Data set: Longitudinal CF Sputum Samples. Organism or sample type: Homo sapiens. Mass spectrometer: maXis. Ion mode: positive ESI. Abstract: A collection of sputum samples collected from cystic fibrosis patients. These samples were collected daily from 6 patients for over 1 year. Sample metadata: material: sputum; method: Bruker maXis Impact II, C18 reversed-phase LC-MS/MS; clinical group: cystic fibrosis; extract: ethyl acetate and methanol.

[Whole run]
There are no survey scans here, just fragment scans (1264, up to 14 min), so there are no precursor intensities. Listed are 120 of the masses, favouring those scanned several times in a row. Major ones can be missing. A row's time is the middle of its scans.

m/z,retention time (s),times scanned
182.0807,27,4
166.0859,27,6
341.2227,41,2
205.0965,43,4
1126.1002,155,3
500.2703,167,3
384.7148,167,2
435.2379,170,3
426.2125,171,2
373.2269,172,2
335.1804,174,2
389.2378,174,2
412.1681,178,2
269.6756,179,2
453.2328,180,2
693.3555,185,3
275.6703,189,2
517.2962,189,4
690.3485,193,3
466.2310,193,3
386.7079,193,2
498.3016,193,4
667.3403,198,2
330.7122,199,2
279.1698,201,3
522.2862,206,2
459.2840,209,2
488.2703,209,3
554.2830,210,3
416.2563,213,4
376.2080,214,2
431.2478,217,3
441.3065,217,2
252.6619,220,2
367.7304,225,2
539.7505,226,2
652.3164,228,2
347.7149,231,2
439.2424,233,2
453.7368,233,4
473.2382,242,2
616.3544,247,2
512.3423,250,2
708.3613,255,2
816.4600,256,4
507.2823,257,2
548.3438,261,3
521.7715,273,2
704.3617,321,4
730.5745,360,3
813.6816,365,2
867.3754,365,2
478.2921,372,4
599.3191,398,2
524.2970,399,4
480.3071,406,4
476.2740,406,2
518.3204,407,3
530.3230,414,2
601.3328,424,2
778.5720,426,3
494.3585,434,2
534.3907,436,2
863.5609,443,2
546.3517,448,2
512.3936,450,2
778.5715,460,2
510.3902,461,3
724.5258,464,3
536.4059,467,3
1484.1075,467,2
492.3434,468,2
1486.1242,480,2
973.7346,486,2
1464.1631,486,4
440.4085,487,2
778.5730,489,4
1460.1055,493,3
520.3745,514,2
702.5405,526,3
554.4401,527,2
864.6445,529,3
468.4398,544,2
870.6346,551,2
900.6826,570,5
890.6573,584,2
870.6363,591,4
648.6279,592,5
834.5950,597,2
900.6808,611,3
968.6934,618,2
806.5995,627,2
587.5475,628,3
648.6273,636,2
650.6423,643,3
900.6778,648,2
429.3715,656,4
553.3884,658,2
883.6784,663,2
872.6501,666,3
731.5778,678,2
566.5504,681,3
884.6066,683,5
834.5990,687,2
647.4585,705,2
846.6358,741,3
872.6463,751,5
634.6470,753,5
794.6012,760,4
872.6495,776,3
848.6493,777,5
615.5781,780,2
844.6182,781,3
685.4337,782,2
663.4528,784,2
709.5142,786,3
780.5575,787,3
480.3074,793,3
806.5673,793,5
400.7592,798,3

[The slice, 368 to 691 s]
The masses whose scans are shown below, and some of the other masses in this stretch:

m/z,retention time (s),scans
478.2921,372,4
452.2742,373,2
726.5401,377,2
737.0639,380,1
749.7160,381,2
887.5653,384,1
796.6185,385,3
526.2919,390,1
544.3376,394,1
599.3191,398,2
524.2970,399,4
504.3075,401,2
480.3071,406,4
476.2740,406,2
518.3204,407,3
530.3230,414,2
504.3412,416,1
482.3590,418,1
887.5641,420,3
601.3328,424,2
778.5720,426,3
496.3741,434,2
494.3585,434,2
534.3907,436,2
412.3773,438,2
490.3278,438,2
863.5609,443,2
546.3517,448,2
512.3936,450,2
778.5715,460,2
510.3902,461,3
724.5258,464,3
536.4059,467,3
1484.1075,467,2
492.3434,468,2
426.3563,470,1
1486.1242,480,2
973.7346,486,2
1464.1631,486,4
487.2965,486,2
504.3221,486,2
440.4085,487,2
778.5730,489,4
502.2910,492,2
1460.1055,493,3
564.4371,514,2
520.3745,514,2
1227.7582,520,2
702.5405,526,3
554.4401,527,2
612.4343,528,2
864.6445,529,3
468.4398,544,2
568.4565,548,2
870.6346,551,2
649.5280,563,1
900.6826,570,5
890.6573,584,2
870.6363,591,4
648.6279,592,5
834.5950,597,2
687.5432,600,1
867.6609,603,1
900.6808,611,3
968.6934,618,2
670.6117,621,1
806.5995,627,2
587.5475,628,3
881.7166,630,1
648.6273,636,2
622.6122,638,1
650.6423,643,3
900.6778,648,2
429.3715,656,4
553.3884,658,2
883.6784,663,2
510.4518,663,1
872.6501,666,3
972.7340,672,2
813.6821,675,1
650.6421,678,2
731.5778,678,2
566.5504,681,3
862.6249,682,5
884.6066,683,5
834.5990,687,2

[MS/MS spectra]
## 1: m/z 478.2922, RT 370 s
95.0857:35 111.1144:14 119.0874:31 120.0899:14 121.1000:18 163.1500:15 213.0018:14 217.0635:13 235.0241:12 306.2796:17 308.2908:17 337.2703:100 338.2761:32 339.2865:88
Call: The ion is C23H45NO7P+. A better scan would help confirm this.

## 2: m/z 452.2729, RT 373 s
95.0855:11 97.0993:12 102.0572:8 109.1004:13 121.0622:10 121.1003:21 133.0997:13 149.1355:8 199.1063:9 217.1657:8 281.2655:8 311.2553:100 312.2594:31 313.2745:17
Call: Mass differences fit C2H8NO4P to 311.2553. Fragments with one fitting formula: 121.1003 C9H13+, 109.1004 C8H13+, 95.0855 C7H11+. No formula scored well. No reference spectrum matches.

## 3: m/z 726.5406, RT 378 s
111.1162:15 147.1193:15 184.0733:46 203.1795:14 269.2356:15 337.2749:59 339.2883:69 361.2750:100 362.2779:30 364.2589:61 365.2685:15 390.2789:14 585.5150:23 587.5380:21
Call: Assigned ions: 587.5380 C39H71O3+, 390.2789 C27H36NO+, 365.2685 C22H37O4+, 364.2589 C18H39NO4P+, 339.2883 C21H39O3+, 111.1162 C8H15+. Ion formula probably C41H77NO7P+. Likely class: Glycerophospholipids.

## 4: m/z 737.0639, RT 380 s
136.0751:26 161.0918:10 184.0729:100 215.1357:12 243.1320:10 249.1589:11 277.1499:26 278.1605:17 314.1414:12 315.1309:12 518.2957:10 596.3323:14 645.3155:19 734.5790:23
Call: Fragments with one fitting formula: 161.0918 C6H13N2O3+, 136.0751 C8H10NO+. No formula scored well. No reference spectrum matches.

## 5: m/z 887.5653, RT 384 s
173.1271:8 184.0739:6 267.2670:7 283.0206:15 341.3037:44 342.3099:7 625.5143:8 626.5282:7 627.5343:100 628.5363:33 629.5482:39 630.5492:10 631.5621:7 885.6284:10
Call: Assigned product ions: 627.5343 C41H71O4+, 341.3037 C21H41O3+. Tentatively the lipid PI 38:4 (C47H83O13P, [M+H]+).

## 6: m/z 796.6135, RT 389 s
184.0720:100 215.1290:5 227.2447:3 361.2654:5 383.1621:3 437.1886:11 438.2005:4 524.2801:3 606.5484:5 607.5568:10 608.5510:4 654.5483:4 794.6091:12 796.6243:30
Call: Ion formula probably C44H88NNaO7P+. Another ion of the same compound would help confirm this.

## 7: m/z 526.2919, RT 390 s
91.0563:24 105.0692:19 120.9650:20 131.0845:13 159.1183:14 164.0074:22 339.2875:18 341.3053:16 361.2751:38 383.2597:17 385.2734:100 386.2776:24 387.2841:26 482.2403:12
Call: Fragments: 385.2734 C25H37O3+, 105.0692 C8H9+. The ion is C27H45NO7P+. Likely class: Glycerophospholipids.

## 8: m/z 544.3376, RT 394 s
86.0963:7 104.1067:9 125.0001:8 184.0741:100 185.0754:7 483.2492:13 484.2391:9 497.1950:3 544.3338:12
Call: Level 3: LPC 20:4 | C28H50NO7P | [M+H]+.

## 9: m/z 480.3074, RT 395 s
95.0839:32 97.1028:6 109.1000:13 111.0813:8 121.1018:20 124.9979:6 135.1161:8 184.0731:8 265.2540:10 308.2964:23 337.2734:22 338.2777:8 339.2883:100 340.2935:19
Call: Mass differences fit C2H8NO4P to 339.2883. The ion is C23H47NO7P+. Likely class: Glycerophospholipids. A better scan would help confirm this.

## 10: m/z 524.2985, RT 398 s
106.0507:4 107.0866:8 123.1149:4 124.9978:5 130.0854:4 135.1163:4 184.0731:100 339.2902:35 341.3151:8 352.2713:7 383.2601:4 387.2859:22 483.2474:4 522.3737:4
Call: Ion C24H47NO9P+, likely [M+H]+ of C24H46NO9P; structure open. Likely class: Glycerophospholipids. A better scan would help confirm this.

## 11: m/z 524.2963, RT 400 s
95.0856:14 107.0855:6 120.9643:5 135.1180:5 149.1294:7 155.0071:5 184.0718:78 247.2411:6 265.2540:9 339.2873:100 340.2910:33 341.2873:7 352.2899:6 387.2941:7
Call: The ion is C24H47NO9P+. Likely class: Glycerophospholipids. A better scan would help confirm this.

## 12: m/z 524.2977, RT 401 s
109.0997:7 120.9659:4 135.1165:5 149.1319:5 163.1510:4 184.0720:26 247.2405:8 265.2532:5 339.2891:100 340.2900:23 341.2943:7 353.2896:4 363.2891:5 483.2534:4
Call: Assigned ions: 363.2891 C23H39O3+, 339.2891 C21H39O3+, 247.2405 C18H31+. Tentatively the lipid LPS 18:1 (C24H46NO9P, [M+H]+).

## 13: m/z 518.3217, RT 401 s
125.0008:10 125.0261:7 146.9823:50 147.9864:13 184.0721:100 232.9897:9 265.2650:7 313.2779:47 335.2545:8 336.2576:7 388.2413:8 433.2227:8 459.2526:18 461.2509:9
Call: Tentatively the lipid LPC 18:3 (C26H48NO7P, [M+H]+).

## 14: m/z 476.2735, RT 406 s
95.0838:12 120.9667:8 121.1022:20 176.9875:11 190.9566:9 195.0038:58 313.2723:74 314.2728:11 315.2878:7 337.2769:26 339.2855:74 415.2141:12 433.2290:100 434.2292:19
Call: The ion is C21H44NNaO7P+.

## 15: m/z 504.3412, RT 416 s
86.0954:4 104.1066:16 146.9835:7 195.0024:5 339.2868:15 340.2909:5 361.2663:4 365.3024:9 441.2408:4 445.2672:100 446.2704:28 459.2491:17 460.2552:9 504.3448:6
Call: Fragment formulas: 445.2672 C21H43NaO6P+, 365.3024 C21H42NaO3+, 339.2868 C19H40NaO3+, 195.0024 C3H9NaO6P+, 146.9835 C4H4O4P+, 104.1066 C5H14NO+. Ion C24H52NNaO6P+, likely [M+Na]+ of C24H52NO6P; structure open. Likely class: Glycerophospholipids.

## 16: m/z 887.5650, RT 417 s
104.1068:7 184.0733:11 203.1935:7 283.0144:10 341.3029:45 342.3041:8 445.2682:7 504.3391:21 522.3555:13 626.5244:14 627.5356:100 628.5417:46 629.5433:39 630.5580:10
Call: Ion formula probably C47H84O13P+. A better scan would help confirm this.

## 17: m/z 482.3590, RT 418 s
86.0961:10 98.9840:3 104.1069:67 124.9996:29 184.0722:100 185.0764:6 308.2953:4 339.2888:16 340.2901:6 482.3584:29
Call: Elutes with scan 15, and together they fit one molecule, C24H52NO6P, as [M+Na]+ there and [M+H]+ here. Peaks explained: 124.9996 C2H6O4P+, 104.1069 C5H14NO+, 98.9840 H4O4P+, 86.0961 C5H12N+. Level 3: C24H52NO6P | [M+H]+ | LPC O-16:0 or isomer.

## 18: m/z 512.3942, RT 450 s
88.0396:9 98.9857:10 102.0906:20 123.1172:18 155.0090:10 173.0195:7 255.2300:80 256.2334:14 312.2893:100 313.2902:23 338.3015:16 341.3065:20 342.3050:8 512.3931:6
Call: Ion formula probably C29H54NO6+. A better scan would help confirm this.

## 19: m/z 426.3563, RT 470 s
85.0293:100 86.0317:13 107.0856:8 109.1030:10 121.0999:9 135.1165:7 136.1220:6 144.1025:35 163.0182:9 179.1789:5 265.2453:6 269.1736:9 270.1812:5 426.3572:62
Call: Fragments: 269.1736 C15H25O4+, 144.1025 C7H14NO2+, 121.0999 C9H13+, 107.0856 C8H11+. Lipid: CAR 18:1 (C25H47NO4, [M+H]+).

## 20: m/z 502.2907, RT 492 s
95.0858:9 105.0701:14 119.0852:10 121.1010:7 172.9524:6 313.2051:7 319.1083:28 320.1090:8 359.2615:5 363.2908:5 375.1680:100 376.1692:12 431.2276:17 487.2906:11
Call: Fragments with one fitting formula: 121.1010 C9H13+, 119.0852 C9H11+, 105.0701 C8H9+, 95.0858 C7H11+. No formula scored well. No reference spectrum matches.

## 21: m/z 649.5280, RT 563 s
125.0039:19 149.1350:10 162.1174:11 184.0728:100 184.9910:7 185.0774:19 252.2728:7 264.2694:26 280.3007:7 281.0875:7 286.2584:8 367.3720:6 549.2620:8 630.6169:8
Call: Fragments are those of a sphingomyelin. Mass fits SM 30:0;O2, C35H73N2O6P, as [M+H]+. Only the total of carbons and double bonds is known.

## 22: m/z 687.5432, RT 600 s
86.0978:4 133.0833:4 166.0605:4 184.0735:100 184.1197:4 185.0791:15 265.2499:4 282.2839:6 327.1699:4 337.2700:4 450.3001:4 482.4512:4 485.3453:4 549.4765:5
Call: SM 33:2;O2, C38H75N2O6P, [M+H]+; sphingomyelin by its class-specific fragments.

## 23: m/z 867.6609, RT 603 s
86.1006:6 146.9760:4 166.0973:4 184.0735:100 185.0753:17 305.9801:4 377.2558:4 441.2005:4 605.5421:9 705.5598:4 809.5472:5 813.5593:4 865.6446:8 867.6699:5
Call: Ion formula probably C49H92N2O8P+.

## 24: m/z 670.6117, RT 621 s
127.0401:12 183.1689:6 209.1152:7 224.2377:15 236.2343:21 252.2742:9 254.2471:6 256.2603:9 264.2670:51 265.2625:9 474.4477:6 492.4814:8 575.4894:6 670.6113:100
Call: Assigned product ions: 264.2670 C18H34N+, 254.2471 C16H32NO+. Likely the lipid Cer 44:5;O2 (C44H79NO3, [M+H]+).

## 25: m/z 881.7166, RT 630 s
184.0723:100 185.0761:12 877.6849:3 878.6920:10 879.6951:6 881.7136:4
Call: Likely the lipid PC O-44:4 (C52H98NO7P, [M+H]+). The selected precursor is its M+1 isotope peak.

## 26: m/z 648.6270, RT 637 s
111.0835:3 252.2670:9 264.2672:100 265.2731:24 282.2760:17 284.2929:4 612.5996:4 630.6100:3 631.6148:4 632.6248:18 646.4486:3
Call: Likely the lipid Cer 42:2;O2 (C42H81NO3, [M+H]+). A better scan would help confirm this.

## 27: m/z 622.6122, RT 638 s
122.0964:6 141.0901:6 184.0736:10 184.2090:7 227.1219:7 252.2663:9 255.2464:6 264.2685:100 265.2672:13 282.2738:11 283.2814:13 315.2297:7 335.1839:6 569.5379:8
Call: Fragments: 264.2685 C18H34N+, 141.0901 C8H13O2+. Ion C40H80NO3+, likely [M+H]+ of C40H79NO3; structure open. Likely class: Sphingolipids.

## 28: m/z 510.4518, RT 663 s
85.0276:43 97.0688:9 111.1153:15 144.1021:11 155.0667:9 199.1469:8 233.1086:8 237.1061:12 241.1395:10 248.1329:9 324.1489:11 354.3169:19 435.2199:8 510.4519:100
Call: Fragments with one fitting formula: 144.1021 C7H14NO2+, 85.0276 C4H5O2+. No formula scored well. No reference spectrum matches.

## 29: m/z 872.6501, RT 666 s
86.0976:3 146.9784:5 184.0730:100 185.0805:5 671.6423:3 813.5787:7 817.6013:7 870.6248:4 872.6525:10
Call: The ion is C50H92NNaO7P+. Another ion of the same compound would help confirm this.

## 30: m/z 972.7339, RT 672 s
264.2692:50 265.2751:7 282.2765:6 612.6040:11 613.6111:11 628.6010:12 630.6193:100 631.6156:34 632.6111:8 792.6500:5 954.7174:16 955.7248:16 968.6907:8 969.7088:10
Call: Fragment formulas: 954.7174 C54H100NO12+, 792.6500 C51H86NO5+, 628.6010 C42H78NO2+, 613.6111 C39H81O4+. The ion is C54H102NO13+.

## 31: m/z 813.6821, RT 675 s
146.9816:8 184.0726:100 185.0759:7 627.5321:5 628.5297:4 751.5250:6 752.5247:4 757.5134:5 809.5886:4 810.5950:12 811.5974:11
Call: Ion C47H94N2O6P+, likely [M+H]+ of C47H93N2O6P; structure open. Likely class: Sphingolipids.

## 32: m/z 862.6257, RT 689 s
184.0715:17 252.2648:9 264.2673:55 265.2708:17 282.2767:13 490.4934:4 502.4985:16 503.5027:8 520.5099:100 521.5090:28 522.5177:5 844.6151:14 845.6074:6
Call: Losses: H2O (water) to 844.6151. Marker ions: 264.2673 d18:1 sphingoid base. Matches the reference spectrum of Hex2Cer 18:1;O2/16:0: C46H87NO13, ion [M+H]+. Compound class: dihexosylceramide.

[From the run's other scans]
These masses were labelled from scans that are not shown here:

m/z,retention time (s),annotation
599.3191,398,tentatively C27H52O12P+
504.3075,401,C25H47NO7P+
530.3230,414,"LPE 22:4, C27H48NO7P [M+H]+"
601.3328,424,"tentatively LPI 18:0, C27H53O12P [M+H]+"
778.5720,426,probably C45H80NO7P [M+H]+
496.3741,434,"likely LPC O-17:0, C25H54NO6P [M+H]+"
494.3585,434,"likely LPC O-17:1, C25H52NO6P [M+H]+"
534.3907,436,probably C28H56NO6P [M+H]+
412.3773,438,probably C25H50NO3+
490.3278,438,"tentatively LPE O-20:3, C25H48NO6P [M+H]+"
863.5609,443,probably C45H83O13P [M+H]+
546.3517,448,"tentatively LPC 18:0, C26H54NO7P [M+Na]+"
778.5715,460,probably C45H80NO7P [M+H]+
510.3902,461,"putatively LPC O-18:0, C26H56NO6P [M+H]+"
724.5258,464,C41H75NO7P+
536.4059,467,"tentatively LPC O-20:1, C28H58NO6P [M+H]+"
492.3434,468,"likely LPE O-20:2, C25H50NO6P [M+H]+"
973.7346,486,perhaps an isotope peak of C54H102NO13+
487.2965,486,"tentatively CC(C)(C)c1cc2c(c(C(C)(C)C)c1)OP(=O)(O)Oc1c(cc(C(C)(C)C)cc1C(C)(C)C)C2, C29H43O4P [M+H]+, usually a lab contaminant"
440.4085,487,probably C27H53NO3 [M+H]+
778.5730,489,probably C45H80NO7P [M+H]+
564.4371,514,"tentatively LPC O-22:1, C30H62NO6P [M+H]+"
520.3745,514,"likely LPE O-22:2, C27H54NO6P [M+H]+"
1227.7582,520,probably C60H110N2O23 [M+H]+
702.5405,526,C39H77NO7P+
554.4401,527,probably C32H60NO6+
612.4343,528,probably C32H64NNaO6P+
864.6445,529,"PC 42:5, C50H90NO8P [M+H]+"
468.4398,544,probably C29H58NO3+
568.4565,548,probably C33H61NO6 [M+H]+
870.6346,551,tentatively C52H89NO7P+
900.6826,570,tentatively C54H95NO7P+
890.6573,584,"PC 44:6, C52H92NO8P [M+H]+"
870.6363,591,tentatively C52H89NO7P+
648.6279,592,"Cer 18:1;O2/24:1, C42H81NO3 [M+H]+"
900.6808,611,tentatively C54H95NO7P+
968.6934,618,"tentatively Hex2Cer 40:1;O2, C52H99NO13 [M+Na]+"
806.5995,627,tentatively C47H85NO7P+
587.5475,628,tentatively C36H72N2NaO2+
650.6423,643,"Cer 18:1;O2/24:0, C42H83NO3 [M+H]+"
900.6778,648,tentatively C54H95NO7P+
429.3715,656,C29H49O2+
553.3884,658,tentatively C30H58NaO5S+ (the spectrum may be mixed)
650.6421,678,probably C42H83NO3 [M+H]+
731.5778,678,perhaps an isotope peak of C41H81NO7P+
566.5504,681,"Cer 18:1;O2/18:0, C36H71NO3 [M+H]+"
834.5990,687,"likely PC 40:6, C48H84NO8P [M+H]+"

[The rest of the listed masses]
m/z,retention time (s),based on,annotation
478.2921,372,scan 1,probably C23H45NO7P+
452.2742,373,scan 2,unknown
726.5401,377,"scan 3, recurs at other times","tentatively C41H77NO7P+ (perhaps background, or a peak's tail)"
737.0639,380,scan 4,unknown
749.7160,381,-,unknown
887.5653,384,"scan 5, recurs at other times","tentatively PI 38:4, C47H83O13P [M+H]+ (perhaps background, or a peak's tail)"
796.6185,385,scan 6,tentatively C44H88NNaO7P+
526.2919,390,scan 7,C27H45NO7P+
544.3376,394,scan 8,"LPC 20:4, C28H50NO7P [M+H]+"
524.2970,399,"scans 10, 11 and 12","tentatively LPS 18:1, C24H46NO9P [M+H]+"
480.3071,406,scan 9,probably C23H47NO7P+
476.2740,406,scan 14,probably C21H44NNaO7P+
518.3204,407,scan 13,"tentatively LPC 18:3, C26H48NO7P [M+H]+"
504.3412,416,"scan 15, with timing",probably [M+Na]+ of the molecule that gives 482.3590 (tentatively LPC O-16:0 or an isomer)
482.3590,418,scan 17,"tentatively LPC O-16:0 or an isomer, C24H52NO6P [M+H]+"
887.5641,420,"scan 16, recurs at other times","tentatively C47H84O13P+ (perhaps background, or a peak's tail)"
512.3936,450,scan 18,tentatively C29H54NO6+
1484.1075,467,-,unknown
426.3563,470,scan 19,"CAR 18:1, C25H47NO4 [M+H]+"
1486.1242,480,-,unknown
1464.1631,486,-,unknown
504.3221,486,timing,"probably [M+NH4]+ of the molecule that gives 487.2965 (C29H43O4P), usually a lab contaminant"
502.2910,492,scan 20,unknown
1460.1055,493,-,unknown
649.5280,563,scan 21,"SM 30:0;O2, C35H73N2O6P [M+H]+"
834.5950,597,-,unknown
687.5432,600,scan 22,"SM 33:2;O2, C38H75N2O6P [M+H]+"
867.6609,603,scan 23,tentatively C49H92N2O8P+
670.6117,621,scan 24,"likely Cer 44:5;O2, C44H79NO3 [M+H]+"
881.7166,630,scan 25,perhaps an isotope peak of C52H99NO7P+
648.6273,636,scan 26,"likely Cer 42:2;O2, C42H81NO3 [M+H]+"
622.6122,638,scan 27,probably C40H79NO3 [M+H]+
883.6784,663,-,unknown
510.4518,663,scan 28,unknown
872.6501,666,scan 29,probably C50H92NNaO7P+
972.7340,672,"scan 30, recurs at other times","probably C54H102NO13+ (perhaps background, or a peak's tail)"
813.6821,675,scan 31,probably C47H93N2O6P [M+H]+
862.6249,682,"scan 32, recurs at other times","putatively Hex2Cer 18:1;O2/16:0, C46H87NO13 [M+H]+ (perhaps background, or a peak's tail)"
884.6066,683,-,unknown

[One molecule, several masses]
- At 418 s, 2 masses probably come from one molecule, tentatively LPC O-16:0 or an isomer (C24H52NO6P): 482.3590 [M+H]+ and 504.3412 [M+Na]+.
- At 486 s, 2 masses probably come from one molecule, tentatively CC(C)(C)c1cc2c(c(C(C)(C)C)c1)OP(=O)(O)Oc1c(cc(C(C)(C)C)cc1C(C)(C)C)C2 (C29H43O4P), usually a lab contaminant: 487.2965 [M+H]+ and 504.3221 [M+NH4]+.